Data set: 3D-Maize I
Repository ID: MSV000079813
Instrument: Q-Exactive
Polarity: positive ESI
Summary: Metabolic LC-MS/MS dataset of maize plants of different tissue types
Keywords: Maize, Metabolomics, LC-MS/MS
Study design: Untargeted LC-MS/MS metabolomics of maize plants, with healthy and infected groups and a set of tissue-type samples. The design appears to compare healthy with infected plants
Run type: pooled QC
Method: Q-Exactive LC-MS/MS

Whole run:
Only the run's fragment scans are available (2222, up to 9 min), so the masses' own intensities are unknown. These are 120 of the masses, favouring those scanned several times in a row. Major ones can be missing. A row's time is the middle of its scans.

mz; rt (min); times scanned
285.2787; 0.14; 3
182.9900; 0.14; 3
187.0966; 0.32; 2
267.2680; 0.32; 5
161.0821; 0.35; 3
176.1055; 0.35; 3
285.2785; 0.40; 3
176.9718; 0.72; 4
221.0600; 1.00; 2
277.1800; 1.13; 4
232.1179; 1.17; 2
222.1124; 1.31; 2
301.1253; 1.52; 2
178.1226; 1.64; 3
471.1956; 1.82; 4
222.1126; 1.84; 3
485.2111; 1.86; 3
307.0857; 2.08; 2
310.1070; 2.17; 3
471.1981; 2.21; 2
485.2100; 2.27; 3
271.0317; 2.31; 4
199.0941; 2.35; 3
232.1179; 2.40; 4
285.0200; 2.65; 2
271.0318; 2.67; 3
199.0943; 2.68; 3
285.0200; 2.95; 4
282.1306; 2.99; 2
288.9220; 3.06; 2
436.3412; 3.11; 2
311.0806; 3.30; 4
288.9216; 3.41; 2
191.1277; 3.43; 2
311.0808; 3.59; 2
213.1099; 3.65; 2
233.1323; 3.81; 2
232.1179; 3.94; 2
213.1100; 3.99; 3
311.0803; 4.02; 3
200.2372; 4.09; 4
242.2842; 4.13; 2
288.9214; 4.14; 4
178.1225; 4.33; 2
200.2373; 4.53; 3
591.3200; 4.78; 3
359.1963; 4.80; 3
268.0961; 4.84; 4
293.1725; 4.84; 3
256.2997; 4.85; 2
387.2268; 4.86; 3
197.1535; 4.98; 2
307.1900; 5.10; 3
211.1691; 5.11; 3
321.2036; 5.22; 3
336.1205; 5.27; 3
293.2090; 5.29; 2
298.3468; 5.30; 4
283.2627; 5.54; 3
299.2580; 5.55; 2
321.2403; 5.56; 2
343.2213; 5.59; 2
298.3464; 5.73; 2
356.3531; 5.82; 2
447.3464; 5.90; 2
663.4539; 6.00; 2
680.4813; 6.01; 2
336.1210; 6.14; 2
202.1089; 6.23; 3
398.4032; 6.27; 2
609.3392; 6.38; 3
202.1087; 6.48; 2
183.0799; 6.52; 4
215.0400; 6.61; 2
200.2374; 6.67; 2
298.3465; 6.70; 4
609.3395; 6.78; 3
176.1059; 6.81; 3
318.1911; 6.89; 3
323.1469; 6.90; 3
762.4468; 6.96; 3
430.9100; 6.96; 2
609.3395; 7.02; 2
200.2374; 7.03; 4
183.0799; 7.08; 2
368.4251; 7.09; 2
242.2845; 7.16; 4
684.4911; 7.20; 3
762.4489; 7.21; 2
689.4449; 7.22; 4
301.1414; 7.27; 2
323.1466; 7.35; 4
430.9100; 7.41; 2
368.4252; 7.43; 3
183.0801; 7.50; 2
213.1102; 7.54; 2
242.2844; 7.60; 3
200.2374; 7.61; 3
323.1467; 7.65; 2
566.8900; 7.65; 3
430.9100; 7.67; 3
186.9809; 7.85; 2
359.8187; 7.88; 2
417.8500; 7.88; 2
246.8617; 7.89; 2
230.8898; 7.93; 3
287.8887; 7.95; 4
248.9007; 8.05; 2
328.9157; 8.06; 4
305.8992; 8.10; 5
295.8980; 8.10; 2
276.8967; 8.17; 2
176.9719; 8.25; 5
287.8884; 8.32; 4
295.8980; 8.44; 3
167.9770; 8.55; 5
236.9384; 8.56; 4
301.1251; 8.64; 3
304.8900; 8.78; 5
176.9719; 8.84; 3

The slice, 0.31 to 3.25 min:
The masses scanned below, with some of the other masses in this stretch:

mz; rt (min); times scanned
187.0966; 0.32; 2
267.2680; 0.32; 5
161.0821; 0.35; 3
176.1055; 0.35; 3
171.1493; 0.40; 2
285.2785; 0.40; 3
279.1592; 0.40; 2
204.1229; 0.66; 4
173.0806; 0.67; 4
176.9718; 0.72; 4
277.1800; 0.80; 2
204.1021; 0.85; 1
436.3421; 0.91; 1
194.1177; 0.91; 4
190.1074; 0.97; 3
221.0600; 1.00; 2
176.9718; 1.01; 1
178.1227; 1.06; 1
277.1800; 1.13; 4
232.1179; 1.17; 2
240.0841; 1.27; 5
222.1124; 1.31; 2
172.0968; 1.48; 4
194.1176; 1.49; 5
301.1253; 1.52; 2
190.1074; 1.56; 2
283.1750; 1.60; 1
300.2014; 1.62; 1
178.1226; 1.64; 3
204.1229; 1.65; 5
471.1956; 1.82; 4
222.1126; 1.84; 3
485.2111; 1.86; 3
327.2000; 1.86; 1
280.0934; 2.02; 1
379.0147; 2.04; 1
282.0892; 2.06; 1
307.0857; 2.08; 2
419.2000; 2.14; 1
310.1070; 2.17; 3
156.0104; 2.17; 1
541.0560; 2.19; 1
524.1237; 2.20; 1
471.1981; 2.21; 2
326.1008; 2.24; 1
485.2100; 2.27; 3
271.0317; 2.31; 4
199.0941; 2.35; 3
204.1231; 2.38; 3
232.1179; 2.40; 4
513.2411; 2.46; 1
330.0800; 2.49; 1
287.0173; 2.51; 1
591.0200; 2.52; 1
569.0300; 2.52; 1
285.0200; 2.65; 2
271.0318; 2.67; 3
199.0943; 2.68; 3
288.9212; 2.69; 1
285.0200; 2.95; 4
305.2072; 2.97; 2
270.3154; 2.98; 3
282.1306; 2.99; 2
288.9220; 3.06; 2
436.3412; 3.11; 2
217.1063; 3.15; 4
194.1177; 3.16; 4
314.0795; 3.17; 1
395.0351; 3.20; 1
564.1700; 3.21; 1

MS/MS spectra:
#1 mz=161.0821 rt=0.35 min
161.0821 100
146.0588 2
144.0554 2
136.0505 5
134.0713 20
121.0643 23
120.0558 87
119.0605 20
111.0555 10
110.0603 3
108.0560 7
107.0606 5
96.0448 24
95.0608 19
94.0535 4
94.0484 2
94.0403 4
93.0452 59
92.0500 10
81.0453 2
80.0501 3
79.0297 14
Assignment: Ion formula C8H9N4+; adduct and structure open.
Peak formulas, by exact mass: m/z 79.0297 C4H3N2+ (loss of C4H6N2); m/z 92.0500 C6H6N+ (loss of C2H3N3); m/z 93.0452 C5H5N2+ (loss of C3H4N2); m/z 94.0403 C4H4N3+ (loss of C4H5N); m/z 95.0608 C5H7N2+ (loss of C3H2N2); m/z 107.0606 C6H7N2+ (loss of C2H2N2); m/z 108.0560 C5H6N3+ (loss of C3H3N); m/z 119.0605 C7H7N2+ (loss of CH2N2); m/z 120.0558 C6H6N3+ (loss of C2H3N); m/z 121.0643 C6H7N3+•; m/z 134.0713 C7H8N3+ (loss of HCN); m/z 161.0821 C8H9N4+ precursor

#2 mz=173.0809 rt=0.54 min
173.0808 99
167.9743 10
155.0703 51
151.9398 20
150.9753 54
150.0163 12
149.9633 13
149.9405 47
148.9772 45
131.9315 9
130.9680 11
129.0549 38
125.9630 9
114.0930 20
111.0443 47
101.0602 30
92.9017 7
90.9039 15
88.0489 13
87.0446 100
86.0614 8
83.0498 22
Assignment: Ion formula C8H13O4+; adduct and structure open.
Peak formulas, by exact mass: m/z 83.0498 C5H7O+ (loss of C3H6O3); m/z 87.0446 C4H7O2+ (loss of C4H6O2); m/z 101.0602 C5H9O2+ (loss of C3H4O2); m/z 111.0443 C6H7O2+ (loss of C2H6O2); m/z 129.0549 C6H9O3+ (loss of C2H4O); m/z 155.0703 C8H11O3+ (loss of H2O); m/z 173.0808 C8H13O4+ precursor

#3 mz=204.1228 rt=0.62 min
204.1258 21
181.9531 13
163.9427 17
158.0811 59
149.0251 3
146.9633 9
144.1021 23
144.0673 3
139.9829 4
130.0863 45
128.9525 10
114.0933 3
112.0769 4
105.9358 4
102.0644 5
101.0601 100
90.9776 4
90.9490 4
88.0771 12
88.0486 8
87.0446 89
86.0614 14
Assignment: Ion formula C9H18NO4+; adduct and structure open. Class: Carboxylic acids and derivatives.
Peak formulas, by exact mass: m/z 87.0446 C4H7O2+; m/z 101.0601 C5H9O2+; m/z 130.0863 C6H12NO2+ (loss of C3H6O2); m/z 144.1021 C7H14NO2+ (loss of C2H4O2); m/z 158.0811 C7H12NO3+ (loss of C2H6O); m/z 204.1258 C9H18NO4+ precursor

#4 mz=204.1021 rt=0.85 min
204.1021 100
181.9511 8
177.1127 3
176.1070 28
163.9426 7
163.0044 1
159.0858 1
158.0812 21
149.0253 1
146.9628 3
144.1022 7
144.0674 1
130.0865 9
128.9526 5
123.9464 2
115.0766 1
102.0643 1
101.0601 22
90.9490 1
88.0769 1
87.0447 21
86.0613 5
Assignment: Ion formula C12H14NO2+; adduct and structure open.
Peak formulas, by exact mass: m/z 87.0447 C4H7O2+; m/z 88.0769 C4H10NO+; m/z 101.0601 C5H9O2+; m/z 115.0766 C6H11O2+ (loss of C6H3N); m/z 176.1070 C11H14NO+ (loss of CO); m/z 204.1021 C12H14NO2+ precursor

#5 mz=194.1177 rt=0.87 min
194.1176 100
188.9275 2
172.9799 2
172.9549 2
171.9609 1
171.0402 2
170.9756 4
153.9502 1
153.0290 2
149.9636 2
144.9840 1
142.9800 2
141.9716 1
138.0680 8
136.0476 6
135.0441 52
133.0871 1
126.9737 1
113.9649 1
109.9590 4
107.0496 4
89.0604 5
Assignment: Ion formula C11H16NO2+; adduct and structure open.
Peak formulas, by exact mass: m/z 107.0496 C7H7O+ (loss of C4H9NO); m/z 135.0441 C8H7O2+ (loss of C3H9N); m/z 138.0680 C8H10O2+•; m/z 194.1176 C11H16NO2+ precursor

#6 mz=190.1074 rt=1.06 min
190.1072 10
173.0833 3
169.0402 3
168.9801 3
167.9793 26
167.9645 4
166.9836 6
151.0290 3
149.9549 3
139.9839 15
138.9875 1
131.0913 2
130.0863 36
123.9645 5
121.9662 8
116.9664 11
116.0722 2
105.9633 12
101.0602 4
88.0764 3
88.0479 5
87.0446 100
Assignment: Ion formula C8H16NO4+; adduct and structure open.
Peak formulas, by exact mass: m/z 87.0446 C4H7O2+; m/z 130.0863 C6H12NO2+ (loss of C2H4O2); m/z 190.1072 C8H16NO4+ precursor

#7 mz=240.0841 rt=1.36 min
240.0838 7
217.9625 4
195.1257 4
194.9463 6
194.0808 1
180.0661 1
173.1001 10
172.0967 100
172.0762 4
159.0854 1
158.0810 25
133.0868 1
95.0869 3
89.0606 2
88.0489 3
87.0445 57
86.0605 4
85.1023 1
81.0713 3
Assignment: Ion formula C9H15NNaO5+; adduct and structure open. Another ion of the same compound would help confirm this.
Peak formulas, by exact mass: m/z 86.0605 C4H8NO+; m/z 87.0445 C4H7O2+; m/z 158.0810 C7H12NO3+ (loss of C2H3NaO2); m/z 172.0967 C8H14NO3+ (loss of CHNaO2); m/z 240.0838 C9H15NNaO5+ precursor

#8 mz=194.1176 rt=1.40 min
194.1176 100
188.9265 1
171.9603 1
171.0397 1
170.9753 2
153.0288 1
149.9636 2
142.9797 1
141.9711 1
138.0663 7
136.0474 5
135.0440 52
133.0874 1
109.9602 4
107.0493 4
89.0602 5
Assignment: Ion formula C11H16NO2+; adduct and structure open.
Peak formulas, by exact mass: m/z 107.0493 C7H7O+ (loss of C4H9NO); m/z 135.0440 C8H7O2+ (loss of C3H9N); m/z 194.1176 C11H16NO2+ precursor

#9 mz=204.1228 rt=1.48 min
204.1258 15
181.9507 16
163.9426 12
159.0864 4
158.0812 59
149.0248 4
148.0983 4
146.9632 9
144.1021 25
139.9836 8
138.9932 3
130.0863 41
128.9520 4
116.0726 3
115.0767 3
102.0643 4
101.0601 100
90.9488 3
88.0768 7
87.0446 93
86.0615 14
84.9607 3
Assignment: Ion formula C9H18NO4+; adduct and structure open. Class: Carboxylic acids and derivatives.
Peak formulas, by exact mass: m/z 87.0446 C4H7O2+; m/z 88.0768 C4H10NO+; m/z 101.0601 C5H9O2+; m/z 130.0863 C6H12NO2+ (loss of C3H6O2); m/z 144.1021 C7H14NO2+ (loss of C2H4O2); m/z 158.0812 C7H12NO3+ (loss of C2H6O); m/z 204.1258 C9H18NO4+ precursor

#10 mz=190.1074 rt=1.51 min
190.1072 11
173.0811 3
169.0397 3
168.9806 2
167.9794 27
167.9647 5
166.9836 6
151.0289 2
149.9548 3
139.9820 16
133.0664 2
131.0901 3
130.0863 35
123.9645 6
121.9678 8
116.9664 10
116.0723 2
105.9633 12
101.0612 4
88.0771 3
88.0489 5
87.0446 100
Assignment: Ion formula C8H16NO4+; adduct and structure open. Another ion of the same compound would help confirm this.
Peak formulas, by exact mass: m/z 87.0446 C4H7O2+; m/z 130.0863 C6H12NO2+ (loss of C2H4O2); m/z 190.1072 C8H16NO4+ precursor

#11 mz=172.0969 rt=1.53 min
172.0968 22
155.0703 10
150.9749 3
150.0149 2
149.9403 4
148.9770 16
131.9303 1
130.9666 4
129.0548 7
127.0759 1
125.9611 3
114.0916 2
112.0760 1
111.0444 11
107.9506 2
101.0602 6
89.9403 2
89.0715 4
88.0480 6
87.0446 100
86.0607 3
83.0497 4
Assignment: Ion formula C8H14NO3+; adduct and structure open.
Peak formulas, by exact mass: m/z 83.0497 C5H7O+ (loss of C3H7NO2); m/z 87.0446 C4H7O2+ (loss of C4H7NO); m/z 101.0602 C5H9O2+ (loss of C3H5NO); m/z 111.0444 C6H7O2+ (loss of C2H7NO); m/z 129.0548 C6H9O3+ (loss of C2H5N); m/z 155.0703 C8H11O3+ (loss of NH3); m/z 172.0968 C8H14NO3+ precursor

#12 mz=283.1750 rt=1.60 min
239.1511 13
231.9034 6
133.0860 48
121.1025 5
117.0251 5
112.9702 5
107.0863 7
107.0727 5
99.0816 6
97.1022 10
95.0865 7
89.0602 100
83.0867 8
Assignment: [M+H]+ of C12H26O7, probably Hexaethylene glycol, OCCOCCOCCOCCOCCOCCO.
Peak formulas, by exact mass: m/z 83.0867 C6H11+; m/z 89.0602 C4H9O2+ (*CCOCCO); m/z 95.0865 C7H11+; m/z 97.1022 C7H13+; m/z 99.0816 C6H11O+; m/z 107.0863 C8H11+; m/z 133.0860 C6H13O3+ (*CCOCCOCCO)
Candidates for C12H26O7 [M+H]+, with the chance of each: Hexaethylene glycol, OCCOCCOCCOCCOCCOCCO, p=0.88; something else, p=0.12

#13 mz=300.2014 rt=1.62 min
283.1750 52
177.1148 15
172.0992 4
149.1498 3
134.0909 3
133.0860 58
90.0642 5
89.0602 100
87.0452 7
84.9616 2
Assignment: Appears at about the same time as scan 12, and together they fit one molecule, C12H26O7, as [M+H]+ there and [M+NH4]+ here. Best structure, with high confidence: Hexaethylene glycol, OCCOCCOCCOCCOCCOCCO (C12H26O7, [M+NH4]+).
Peak formulas, by exact mass: m/z 87.0452 C4H7O2+; m/z 89.0602 C4H9O2+ (*CCOCCO); m/z 133.0860 C6H13O3+ (*CCOCCOCCO); m/z 283.1750 C12H27O7+ (loss of NH3)
Candidates for C12H26O7 [M+NH4]+, with the chance of each: Hexaethylene glycol, OCCOCCOCCOCCOCCOCCO, p=0.94; something else, p=0.06

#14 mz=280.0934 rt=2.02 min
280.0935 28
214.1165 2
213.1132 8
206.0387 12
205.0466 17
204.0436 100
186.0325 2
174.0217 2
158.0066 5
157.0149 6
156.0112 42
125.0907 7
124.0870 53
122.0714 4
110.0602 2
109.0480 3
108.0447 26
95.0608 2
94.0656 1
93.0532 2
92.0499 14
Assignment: Low-mass fragments fit 124.0870 C6H10N3+, 108.0447 C6H6NO+, 92.0499 C6H6N+. No confident formula. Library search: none.

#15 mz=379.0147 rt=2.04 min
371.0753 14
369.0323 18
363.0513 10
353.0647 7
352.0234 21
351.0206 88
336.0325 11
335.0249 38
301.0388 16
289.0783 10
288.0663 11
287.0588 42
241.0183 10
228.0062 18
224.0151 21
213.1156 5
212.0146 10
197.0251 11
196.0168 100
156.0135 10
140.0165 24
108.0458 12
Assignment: Precursor loses CO to 351.0206, CO2 to 335.0249. No confident formula. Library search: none.

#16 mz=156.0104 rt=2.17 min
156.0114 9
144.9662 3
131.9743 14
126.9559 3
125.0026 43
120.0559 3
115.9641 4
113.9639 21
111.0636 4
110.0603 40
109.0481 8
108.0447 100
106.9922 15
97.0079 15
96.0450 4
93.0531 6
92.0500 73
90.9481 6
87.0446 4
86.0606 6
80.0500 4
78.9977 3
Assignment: C6H6NO2S+; most likely C6H5NO2S as [M+H]+. No structure assigned.
Peak formulas, by exact mass: m/z 80.0500 C5H6N+ (loss of CO2S); m/z 92.0500 C6H6N+ (loss of O2S); m/z 108.0447 C6H6NO+ (loss of OS); m/z 113.9639 C3NO2S+ (loss of C3H6); m/z 156.0114 C6H6NO2S+ precursor

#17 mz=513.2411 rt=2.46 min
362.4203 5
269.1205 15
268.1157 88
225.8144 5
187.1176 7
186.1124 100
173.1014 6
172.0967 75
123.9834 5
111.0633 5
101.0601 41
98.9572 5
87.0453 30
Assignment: Ion formula probably C22H38N2NaO10+.
Peak formulas, by exact mass: m/z 101.0601 C5H9O2+; m/z 172.0967 C8H14NO3+; m/z 186.1124 C9H16NO3+; m/z 268.1157 C11H19NNaO5+

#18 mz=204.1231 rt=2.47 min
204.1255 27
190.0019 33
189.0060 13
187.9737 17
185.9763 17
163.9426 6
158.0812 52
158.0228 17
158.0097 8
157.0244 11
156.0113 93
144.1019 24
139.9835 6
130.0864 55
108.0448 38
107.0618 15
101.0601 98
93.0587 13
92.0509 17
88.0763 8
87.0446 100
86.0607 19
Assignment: Ion formula C9H18NO4+; adduct and structure open. A better scan would help confirm this.
Peak formulas, by exact mass: m/z 86.0607 C4H8NO+; m/z 87.0446 C4H7O2+; m/z 88.0763 C4H10NO+; m/z 101.0601 C5H9O2+; m/z 108.0448 C6H6NO+; m/z 130.0864 C6H12NO2+ (loss of C3H6O2); m/z 144.1019 C7H14NO2+ (loss of C2H4O2); m/z 158.0812 C7H12NO3+ (loss of C2H6O); m/z 204.1255 C9H18NO4+ precursor

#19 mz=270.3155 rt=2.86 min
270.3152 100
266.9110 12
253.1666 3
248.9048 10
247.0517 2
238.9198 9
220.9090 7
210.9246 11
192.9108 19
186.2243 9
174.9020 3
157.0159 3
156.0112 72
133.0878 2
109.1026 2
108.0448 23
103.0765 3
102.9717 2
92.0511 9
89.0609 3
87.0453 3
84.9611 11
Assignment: Ion formula probably C18H40N+. Some main peaks are unassigned, so the spectrum may be mixed.

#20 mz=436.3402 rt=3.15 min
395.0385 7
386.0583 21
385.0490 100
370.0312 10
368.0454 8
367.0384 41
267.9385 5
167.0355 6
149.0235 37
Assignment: C26H46NO4+; most likely C26H42O4 as [M+NH4]+. No structure assigned. Some main peaks are unassigned, so the spectrum may be mixed.

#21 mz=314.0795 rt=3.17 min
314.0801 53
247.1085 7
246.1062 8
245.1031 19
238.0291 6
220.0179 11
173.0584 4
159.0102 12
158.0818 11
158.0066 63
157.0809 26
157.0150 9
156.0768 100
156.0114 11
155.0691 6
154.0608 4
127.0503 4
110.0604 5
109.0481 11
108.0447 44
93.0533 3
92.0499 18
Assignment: Low-mass fragments fit 156.0768 C6H10N3O2+, 108.0447 C6H6NO+, 92.0499 C6H6N+. No confident formula. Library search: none.

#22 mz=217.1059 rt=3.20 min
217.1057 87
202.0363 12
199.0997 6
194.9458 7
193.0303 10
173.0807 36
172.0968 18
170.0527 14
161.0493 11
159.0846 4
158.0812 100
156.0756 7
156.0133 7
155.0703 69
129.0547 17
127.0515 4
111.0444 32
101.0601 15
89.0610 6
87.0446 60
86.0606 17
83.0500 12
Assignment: Ion formula probably C9H14N4NaO+. The call may need more than this one scan.

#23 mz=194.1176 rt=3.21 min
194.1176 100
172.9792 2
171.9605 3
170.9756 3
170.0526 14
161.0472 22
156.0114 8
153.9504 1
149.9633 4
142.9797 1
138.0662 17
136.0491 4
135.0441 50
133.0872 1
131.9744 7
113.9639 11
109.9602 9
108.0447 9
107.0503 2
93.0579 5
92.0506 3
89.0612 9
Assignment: Ion formula C11H16NO2+; adduct and structure open. A better scan would help confirm this.

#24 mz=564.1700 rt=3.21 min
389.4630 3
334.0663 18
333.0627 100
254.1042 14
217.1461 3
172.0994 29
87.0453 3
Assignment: Ion formula C26H30NO13+; adduct and structure open. A better scan would help confirm this.

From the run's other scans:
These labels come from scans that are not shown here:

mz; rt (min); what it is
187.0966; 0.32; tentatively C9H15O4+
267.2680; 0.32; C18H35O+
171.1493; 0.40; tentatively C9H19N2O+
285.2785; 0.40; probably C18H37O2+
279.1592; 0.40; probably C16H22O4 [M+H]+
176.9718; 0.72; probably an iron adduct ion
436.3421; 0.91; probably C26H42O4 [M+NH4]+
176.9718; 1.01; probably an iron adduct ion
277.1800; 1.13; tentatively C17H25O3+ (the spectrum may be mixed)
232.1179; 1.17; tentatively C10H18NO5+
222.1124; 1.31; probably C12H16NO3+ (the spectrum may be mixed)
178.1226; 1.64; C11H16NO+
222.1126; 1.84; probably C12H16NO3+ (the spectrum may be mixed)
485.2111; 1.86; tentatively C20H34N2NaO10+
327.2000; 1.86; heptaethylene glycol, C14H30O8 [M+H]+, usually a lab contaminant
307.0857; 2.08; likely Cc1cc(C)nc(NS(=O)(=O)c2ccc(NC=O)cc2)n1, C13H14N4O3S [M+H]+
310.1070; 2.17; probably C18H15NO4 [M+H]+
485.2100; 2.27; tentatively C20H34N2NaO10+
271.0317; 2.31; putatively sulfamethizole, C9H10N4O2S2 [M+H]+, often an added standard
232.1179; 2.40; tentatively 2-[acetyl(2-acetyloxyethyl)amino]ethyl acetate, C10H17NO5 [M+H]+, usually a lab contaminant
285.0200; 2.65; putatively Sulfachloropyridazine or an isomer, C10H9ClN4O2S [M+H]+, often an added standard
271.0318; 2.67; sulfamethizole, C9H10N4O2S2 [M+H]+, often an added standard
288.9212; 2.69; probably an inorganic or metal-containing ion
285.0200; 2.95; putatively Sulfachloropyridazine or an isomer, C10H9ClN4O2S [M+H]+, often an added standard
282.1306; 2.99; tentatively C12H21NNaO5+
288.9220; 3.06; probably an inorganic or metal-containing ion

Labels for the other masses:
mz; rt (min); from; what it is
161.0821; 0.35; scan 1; C8H9N4+
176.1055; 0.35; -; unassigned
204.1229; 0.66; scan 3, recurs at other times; C9H18NO4+ (perhaps background, or a peak's tail)
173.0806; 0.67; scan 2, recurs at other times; C8H13O4+ (perhaps background, or a peak's tail)
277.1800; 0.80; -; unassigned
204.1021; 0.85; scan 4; C12H14NO2+
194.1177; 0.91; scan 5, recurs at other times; C11H16NO2+ (perhaps background, or a peak's tail)
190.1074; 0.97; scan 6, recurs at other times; C8H16NO4+ (perhaps background, or a peak's tail)
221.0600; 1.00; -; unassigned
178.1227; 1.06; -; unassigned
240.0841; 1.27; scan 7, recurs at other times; probably C9H15NNaO5+ (perhaps background, or a peak's tail)
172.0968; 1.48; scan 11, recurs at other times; C8H14NO3+ (perhaps background, or a peak's tail)
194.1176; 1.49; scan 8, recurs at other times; C11H16NO2+ (perhaps background, or a peak's tail)
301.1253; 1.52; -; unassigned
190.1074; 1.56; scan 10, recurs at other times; probably C8H16NO4+ (perhaps background, or a peak's tail)
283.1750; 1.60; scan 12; likely Hexaethylene glycol, C12H26O7 [M+H]+, usually a lab contaminant
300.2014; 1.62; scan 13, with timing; probably [M+NH4]+ of the molecule that gives 283.1750 (likely Hexaethylene glycol), usually a lab contaminant
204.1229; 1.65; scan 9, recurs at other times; C9H18NO4+ (perhaps background, or a peak's tail)
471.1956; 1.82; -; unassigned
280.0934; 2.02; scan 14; unassigned
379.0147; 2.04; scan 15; unassigned
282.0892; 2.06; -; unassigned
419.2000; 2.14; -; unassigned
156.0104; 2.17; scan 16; probably C6H5NO2S [M+H]+
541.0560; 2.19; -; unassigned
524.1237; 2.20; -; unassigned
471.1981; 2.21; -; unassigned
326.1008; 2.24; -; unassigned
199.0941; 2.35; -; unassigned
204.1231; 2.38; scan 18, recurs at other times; probably C9H18NO4+ (perhaps background, or a peak's tail)
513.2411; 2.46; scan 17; tentatively C22H38N2NaO10+
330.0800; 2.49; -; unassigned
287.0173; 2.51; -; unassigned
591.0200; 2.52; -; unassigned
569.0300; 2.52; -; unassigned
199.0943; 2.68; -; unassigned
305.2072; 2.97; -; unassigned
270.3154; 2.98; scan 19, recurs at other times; tentatively C18H40N+ (the spectrum may be mixed) (perhaps background, or a peak's tail)
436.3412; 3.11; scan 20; probably C26H42O4 [M+NH4]+ (the spectrum may be mixed)
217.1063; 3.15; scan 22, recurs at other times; tentatively C9H14N4NaO+ (perhaps background, or a peak's tail)
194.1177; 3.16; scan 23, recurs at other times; probably C11H16NO2+ (perhaps background, or a peak's tail)
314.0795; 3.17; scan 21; unassigned
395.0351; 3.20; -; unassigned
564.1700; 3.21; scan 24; probably C26H30NO13+

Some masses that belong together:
- At 1.60 min, 2 masses probably come from one molecule, likely Hexaethylene glycol (C12H26O7), usually a lab contaminant: 283.1750 [M+H]+ and 300.2014 [M+NH4]+.